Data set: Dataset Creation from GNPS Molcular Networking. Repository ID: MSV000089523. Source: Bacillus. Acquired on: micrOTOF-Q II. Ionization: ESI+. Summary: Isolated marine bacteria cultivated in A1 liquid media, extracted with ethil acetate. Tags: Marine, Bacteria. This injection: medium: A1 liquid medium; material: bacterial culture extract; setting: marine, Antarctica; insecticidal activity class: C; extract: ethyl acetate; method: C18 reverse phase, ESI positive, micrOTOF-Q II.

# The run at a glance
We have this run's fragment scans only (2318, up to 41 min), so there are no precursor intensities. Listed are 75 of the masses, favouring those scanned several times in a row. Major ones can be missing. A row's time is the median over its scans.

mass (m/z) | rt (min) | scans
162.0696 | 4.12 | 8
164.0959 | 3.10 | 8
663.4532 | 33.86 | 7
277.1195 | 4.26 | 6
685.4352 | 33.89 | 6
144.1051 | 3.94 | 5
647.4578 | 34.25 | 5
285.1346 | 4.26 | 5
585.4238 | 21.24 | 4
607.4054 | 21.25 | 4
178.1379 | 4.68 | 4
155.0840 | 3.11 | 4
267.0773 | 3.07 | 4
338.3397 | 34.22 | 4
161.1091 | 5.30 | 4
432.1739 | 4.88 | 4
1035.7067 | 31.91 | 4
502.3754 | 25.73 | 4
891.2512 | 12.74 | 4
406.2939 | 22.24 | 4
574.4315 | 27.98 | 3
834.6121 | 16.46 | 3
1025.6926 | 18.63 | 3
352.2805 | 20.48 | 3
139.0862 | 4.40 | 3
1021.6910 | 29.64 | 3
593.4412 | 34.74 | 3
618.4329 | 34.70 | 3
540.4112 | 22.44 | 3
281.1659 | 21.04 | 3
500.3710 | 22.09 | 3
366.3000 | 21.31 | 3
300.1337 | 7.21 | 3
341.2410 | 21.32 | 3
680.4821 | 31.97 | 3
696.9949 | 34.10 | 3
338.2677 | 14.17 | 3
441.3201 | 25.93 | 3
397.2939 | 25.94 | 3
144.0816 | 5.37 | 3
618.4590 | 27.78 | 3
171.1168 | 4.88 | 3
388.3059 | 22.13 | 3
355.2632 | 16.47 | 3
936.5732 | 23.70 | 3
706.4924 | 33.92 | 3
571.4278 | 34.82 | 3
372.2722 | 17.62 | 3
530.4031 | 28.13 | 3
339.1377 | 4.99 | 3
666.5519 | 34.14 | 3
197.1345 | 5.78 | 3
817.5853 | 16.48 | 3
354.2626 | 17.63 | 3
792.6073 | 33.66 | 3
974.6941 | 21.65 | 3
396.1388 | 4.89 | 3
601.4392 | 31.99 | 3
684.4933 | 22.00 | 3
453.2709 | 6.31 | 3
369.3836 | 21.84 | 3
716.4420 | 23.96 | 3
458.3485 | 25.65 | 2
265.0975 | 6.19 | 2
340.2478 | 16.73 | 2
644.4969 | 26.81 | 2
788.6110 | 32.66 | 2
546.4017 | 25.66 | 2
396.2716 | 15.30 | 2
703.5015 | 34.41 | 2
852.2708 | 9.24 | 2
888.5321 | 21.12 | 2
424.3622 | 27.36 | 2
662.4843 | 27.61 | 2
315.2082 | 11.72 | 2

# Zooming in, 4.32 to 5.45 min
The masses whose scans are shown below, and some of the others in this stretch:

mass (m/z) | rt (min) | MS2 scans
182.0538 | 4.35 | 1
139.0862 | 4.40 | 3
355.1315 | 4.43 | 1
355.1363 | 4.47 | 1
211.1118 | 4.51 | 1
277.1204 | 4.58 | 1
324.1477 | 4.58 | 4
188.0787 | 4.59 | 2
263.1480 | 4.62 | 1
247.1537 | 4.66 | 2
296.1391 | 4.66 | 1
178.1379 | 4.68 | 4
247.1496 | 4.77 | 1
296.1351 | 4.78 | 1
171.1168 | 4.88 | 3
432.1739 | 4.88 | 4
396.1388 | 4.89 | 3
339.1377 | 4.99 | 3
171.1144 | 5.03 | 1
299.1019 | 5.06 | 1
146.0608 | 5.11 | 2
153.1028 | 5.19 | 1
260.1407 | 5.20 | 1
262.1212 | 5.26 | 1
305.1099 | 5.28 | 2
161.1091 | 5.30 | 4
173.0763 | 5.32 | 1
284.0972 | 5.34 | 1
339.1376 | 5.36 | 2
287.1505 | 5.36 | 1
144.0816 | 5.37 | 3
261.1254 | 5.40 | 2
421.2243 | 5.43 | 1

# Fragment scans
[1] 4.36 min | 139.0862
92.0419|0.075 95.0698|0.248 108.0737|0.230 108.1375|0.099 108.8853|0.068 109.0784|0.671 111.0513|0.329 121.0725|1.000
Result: The ion is C7H11N2O+. This scan alone may not settle the call.

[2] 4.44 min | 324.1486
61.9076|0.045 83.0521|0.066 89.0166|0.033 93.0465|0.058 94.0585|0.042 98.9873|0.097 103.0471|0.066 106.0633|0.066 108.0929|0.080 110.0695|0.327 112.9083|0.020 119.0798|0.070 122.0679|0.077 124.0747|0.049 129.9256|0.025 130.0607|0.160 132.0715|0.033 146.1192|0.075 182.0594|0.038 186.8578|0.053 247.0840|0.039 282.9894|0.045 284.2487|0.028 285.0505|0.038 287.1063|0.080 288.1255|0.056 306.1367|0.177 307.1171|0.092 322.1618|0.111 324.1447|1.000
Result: Neutral losses: H2O to 306.1367, 2 H2O to 288.1255. Formula: undetermined. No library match.

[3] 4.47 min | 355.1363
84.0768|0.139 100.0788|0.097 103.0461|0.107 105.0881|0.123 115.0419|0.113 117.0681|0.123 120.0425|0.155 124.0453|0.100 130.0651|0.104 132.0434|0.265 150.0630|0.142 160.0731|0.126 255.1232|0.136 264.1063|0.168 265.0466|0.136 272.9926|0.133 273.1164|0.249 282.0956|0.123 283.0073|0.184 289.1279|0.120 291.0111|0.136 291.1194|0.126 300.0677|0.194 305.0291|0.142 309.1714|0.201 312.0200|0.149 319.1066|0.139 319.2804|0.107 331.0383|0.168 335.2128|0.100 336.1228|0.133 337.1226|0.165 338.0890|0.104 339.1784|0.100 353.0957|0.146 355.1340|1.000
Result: Neutral losses: H2O to 337.1226, CH2O2 + H2O to 291.1194. Formula: undetermined. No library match.

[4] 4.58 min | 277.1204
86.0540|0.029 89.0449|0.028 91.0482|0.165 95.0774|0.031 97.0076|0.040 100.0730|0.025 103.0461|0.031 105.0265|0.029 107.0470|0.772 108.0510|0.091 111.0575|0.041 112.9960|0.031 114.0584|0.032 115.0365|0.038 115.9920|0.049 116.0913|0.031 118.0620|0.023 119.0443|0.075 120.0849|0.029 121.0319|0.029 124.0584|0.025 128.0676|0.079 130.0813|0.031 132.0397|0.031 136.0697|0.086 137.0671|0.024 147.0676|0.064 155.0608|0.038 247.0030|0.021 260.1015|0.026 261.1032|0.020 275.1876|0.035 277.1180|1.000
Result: Tentatively cyclo(3-Hydroxy-Pro-Tyr), O=C1NC(Cc2ccc(O)cc2)C(=O)N2CC(O)CC12 or a related isomer (C14H16N2O4, [M+H]+). This scan alone may not settle the call.
Ranked candidates for C14H16N2O4 [M+H]+:
- 0.39 cyclo(3-Hydroxy-Pro-Tyr), O=C1NC(Cc2ccc(O)cc2)C(=O)N2CC(O)CC12
- 0.61 other
Peaks:
- 91.0482 = C2H7N2O2+ (C12H10O2 lost)
- 107.0470 = C7H7O+ (C7H10N2O3 lost)
- 119.0443 = C3H7N2O3+ (C11H10O lost)
- 155.0608 = C10H7N2+ (C4H10O4 lost)
- 277.1180 = precursor

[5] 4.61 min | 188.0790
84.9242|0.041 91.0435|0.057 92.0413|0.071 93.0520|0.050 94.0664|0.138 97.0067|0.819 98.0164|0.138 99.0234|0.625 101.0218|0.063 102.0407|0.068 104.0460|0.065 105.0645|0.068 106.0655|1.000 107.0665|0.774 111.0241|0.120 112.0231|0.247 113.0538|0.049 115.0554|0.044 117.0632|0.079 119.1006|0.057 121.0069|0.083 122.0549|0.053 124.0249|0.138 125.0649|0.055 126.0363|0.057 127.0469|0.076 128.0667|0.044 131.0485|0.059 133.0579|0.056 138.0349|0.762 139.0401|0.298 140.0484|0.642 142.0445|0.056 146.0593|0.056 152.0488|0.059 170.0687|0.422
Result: Neutral losses: H2O to 170.0687. Small ions: 94.0664 C6H8N+. Formula: undetermined. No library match.

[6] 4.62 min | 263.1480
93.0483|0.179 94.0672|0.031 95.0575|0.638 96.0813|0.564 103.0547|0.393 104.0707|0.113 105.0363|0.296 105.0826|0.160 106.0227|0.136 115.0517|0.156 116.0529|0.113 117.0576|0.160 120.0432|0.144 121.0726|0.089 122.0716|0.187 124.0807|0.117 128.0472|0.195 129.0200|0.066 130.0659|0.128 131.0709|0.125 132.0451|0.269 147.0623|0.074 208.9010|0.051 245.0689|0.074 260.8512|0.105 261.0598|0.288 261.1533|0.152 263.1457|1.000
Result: Small ions: 104.0707 C4H10NO2+, 96.0813 C6H10N+. Formula: undetermined. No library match.

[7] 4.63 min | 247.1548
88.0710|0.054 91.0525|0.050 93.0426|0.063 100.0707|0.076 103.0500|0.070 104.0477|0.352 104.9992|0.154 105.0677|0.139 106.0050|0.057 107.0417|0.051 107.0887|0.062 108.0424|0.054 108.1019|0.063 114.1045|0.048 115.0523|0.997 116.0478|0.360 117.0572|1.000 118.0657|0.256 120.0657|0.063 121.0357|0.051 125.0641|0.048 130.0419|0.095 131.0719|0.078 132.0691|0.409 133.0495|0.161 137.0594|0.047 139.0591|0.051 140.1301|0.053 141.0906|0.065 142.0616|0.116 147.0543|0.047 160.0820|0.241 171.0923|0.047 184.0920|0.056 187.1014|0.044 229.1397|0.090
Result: Candidate ion formulas, none certain: C13H19N4O+ 0.16. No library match.

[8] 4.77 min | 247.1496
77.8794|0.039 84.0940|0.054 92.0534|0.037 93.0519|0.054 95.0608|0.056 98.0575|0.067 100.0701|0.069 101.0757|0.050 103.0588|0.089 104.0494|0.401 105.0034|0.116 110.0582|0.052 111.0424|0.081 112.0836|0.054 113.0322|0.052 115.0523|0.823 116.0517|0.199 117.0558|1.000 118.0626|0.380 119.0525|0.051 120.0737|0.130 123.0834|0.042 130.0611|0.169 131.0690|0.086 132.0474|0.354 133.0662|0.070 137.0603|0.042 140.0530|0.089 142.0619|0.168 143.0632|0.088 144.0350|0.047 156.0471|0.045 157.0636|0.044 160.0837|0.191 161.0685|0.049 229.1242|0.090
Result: Formula: undetermined. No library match.

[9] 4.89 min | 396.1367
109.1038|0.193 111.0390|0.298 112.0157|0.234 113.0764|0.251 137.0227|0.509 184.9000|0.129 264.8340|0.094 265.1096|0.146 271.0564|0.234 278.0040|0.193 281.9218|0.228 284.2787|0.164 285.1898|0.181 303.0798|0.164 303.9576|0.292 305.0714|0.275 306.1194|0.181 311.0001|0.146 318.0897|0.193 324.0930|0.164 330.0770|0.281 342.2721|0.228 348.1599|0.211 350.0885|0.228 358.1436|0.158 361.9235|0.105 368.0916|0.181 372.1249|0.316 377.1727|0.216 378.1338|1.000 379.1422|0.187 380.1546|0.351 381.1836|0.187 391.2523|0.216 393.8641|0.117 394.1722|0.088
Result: Neutral losses: C6H6 to 318.0897, C3H9NO2 to 305.0714. Formula: undetermined. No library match.

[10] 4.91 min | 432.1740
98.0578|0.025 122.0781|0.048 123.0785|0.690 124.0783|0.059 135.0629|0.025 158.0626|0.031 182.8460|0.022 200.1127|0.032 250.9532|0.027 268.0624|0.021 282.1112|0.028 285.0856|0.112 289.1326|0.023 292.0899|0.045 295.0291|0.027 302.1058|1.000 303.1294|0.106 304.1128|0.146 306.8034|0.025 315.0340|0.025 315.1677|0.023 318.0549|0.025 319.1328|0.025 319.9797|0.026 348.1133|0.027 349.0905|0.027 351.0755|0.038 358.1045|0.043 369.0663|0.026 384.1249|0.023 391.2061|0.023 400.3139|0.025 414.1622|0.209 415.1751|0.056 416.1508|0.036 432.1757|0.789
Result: Neutral losses: H2O to 414.1622, C5H7NO3 to 303.1294. Formula: undetermined. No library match.

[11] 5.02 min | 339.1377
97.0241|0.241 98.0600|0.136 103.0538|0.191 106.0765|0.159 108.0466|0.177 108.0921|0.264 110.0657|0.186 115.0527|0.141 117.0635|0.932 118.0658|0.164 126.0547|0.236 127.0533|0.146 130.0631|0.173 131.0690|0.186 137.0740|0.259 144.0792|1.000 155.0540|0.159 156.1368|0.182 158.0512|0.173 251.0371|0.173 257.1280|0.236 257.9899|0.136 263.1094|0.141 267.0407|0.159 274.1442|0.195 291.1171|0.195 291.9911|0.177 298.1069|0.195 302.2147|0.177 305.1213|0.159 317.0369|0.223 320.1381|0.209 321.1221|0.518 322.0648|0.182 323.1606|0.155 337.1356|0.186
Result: Small ions: 117.0635 C4H9N2O2+. Candidate ion formulas, none certain: C16H23N2O4S+ 0.13. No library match.

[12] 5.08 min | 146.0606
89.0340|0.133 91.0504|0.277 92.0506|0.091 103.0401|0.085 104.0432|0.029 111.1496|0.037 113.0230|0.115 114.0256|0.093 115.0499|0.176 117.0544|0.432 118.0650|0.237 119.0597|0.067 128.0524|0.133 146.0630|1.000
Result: Neutral losses: CO to 118.0650. Small ions: 118.0650 C8H8N+. Formula: undetermined. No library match.

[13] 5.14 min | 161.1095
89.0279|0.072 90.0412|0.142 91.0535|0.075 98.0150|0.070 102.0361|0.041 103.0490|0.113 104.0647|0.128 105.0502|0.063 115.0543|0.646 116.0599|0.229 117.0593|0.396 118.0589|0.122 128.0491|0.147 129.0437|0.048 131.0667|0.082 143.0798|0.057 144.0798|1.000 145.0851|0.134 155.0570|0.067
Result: C10H13N2+; most likely C10H12N2 as [M+H]+. No structure assigned.
Ranked candidates for C10H12N2 [M+H]+:
- 0.20 Tryptamine, NCCc1c[nH]c2ccccc12
- 0.04 Anatabine, C1=CCC(c2cccnc2)NC1
- 0.76 other
Peaks:
- 91.0535 = C7H7+ (C3H6N2 lost)
- 115.0543 = C9H7+ (CH6N2 lost)
- 144.0798 = C10H10N+ (NH3 lost)

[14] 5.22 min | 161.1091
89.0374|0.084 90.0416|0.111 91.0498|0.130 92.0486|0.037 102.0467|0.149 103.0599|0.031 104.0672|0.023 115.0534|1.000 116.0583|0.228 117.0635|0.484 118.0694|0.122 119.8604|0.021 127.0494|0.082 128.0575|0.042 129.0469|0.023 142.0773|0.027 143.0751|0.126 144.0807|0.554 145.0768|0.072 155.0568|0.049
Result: C10H13N2+; most likely C10H12N2 as [M+H]+. No structure assigned.
Ranked candidates for C10H12N2 [M+H]+:
- 0.20 Tryptamine, NCCc1c[nH]c2ccccc12
- 0.04 Anatabine, C1=CCC(c2cccnc2)NC1
- 0.76 other
Peaks:
- 89.0374 = C7H5+ (C3H8N2 lost)
- 115.0534 = C9H7+ (CH6N2 lost)
- 144.0807 = C10H10N+ (NH3 lost)
- 145.0768 = C9H9N2+ (CH4 lost)

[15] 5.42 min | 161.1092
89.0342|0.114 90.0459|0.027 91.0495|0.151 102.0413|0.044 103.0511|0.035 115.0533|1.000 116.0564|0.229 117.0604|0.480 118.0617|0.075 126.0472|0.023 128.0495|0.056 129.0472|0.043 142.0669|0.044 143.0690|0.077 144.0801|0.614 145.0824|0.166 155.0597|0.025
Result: C10H13N2+; most likely C10H12N2 as [M+H]+. No structure assigned.
Ranked candidates for C10H12N2 [M+H]+:
- 0.21 Tryptamine, NCCc1c[nH]c2ccccc12
- 0.04 Anatabine, C1=CCC(c2cccnc2)NC1
- 0.75 other
Peaks:
- 115.0533 = C9H7+ (CH6N2 lost)
- 144.0801 = C10H10N+ (NH3 lost)

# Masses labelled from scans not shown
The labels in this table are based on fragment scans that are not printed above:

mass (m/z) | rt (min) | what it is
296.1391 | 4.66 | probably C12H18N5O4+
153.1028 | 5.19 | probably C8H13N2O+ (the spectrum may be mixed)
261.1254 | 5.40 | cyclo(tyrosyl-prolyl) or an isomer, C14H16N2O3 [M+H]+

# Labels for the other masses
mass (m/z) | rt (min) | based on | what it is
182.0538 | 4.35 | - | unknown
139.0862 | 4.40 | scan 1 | probably C7H11N2O+
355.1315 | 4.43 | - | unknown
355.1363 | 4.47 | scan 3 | unknown
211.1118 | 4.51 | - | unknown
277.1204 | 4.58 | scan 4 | tentatively cyclo(3-Hydroxy-Pro-Tyr) or an isomer, C14H16N2O4 [M+H]+
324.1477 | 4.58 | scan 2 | unknown
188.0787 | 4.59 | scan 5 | unknown
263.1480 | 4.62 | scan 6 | unknown
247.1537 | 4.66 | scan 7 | unknown
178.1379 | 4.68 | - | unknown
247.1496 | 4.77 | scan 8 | unknown
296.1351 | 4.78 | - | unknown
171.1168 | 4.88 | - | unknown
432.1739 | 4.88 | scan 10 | unknown
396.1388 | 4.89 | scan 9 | unknown
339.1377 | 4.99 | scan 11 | unknown
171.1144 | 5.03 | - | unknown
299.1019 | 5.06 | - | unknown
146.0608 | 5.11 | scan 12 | unknown
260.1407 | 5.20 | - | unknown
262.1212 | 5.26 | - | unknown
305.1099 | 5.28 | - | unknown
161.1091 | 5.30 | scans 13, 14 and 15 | probably C10H12N2 [M+H]+
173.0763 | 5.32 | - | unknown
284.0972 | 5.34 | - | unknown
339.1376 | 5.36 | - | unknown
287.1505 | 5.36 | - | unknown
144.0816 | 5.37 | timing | probably [M+H-NH3]+ of the molecule that gives 161.1091 (C10H12N2)
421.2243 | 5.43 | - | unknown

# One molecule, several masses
- At 5.30 min, 2 masses probably come from one molecule, C10H12N2: 161.1091 [M+H]+ and 144.0816 [M+H-NH3]+.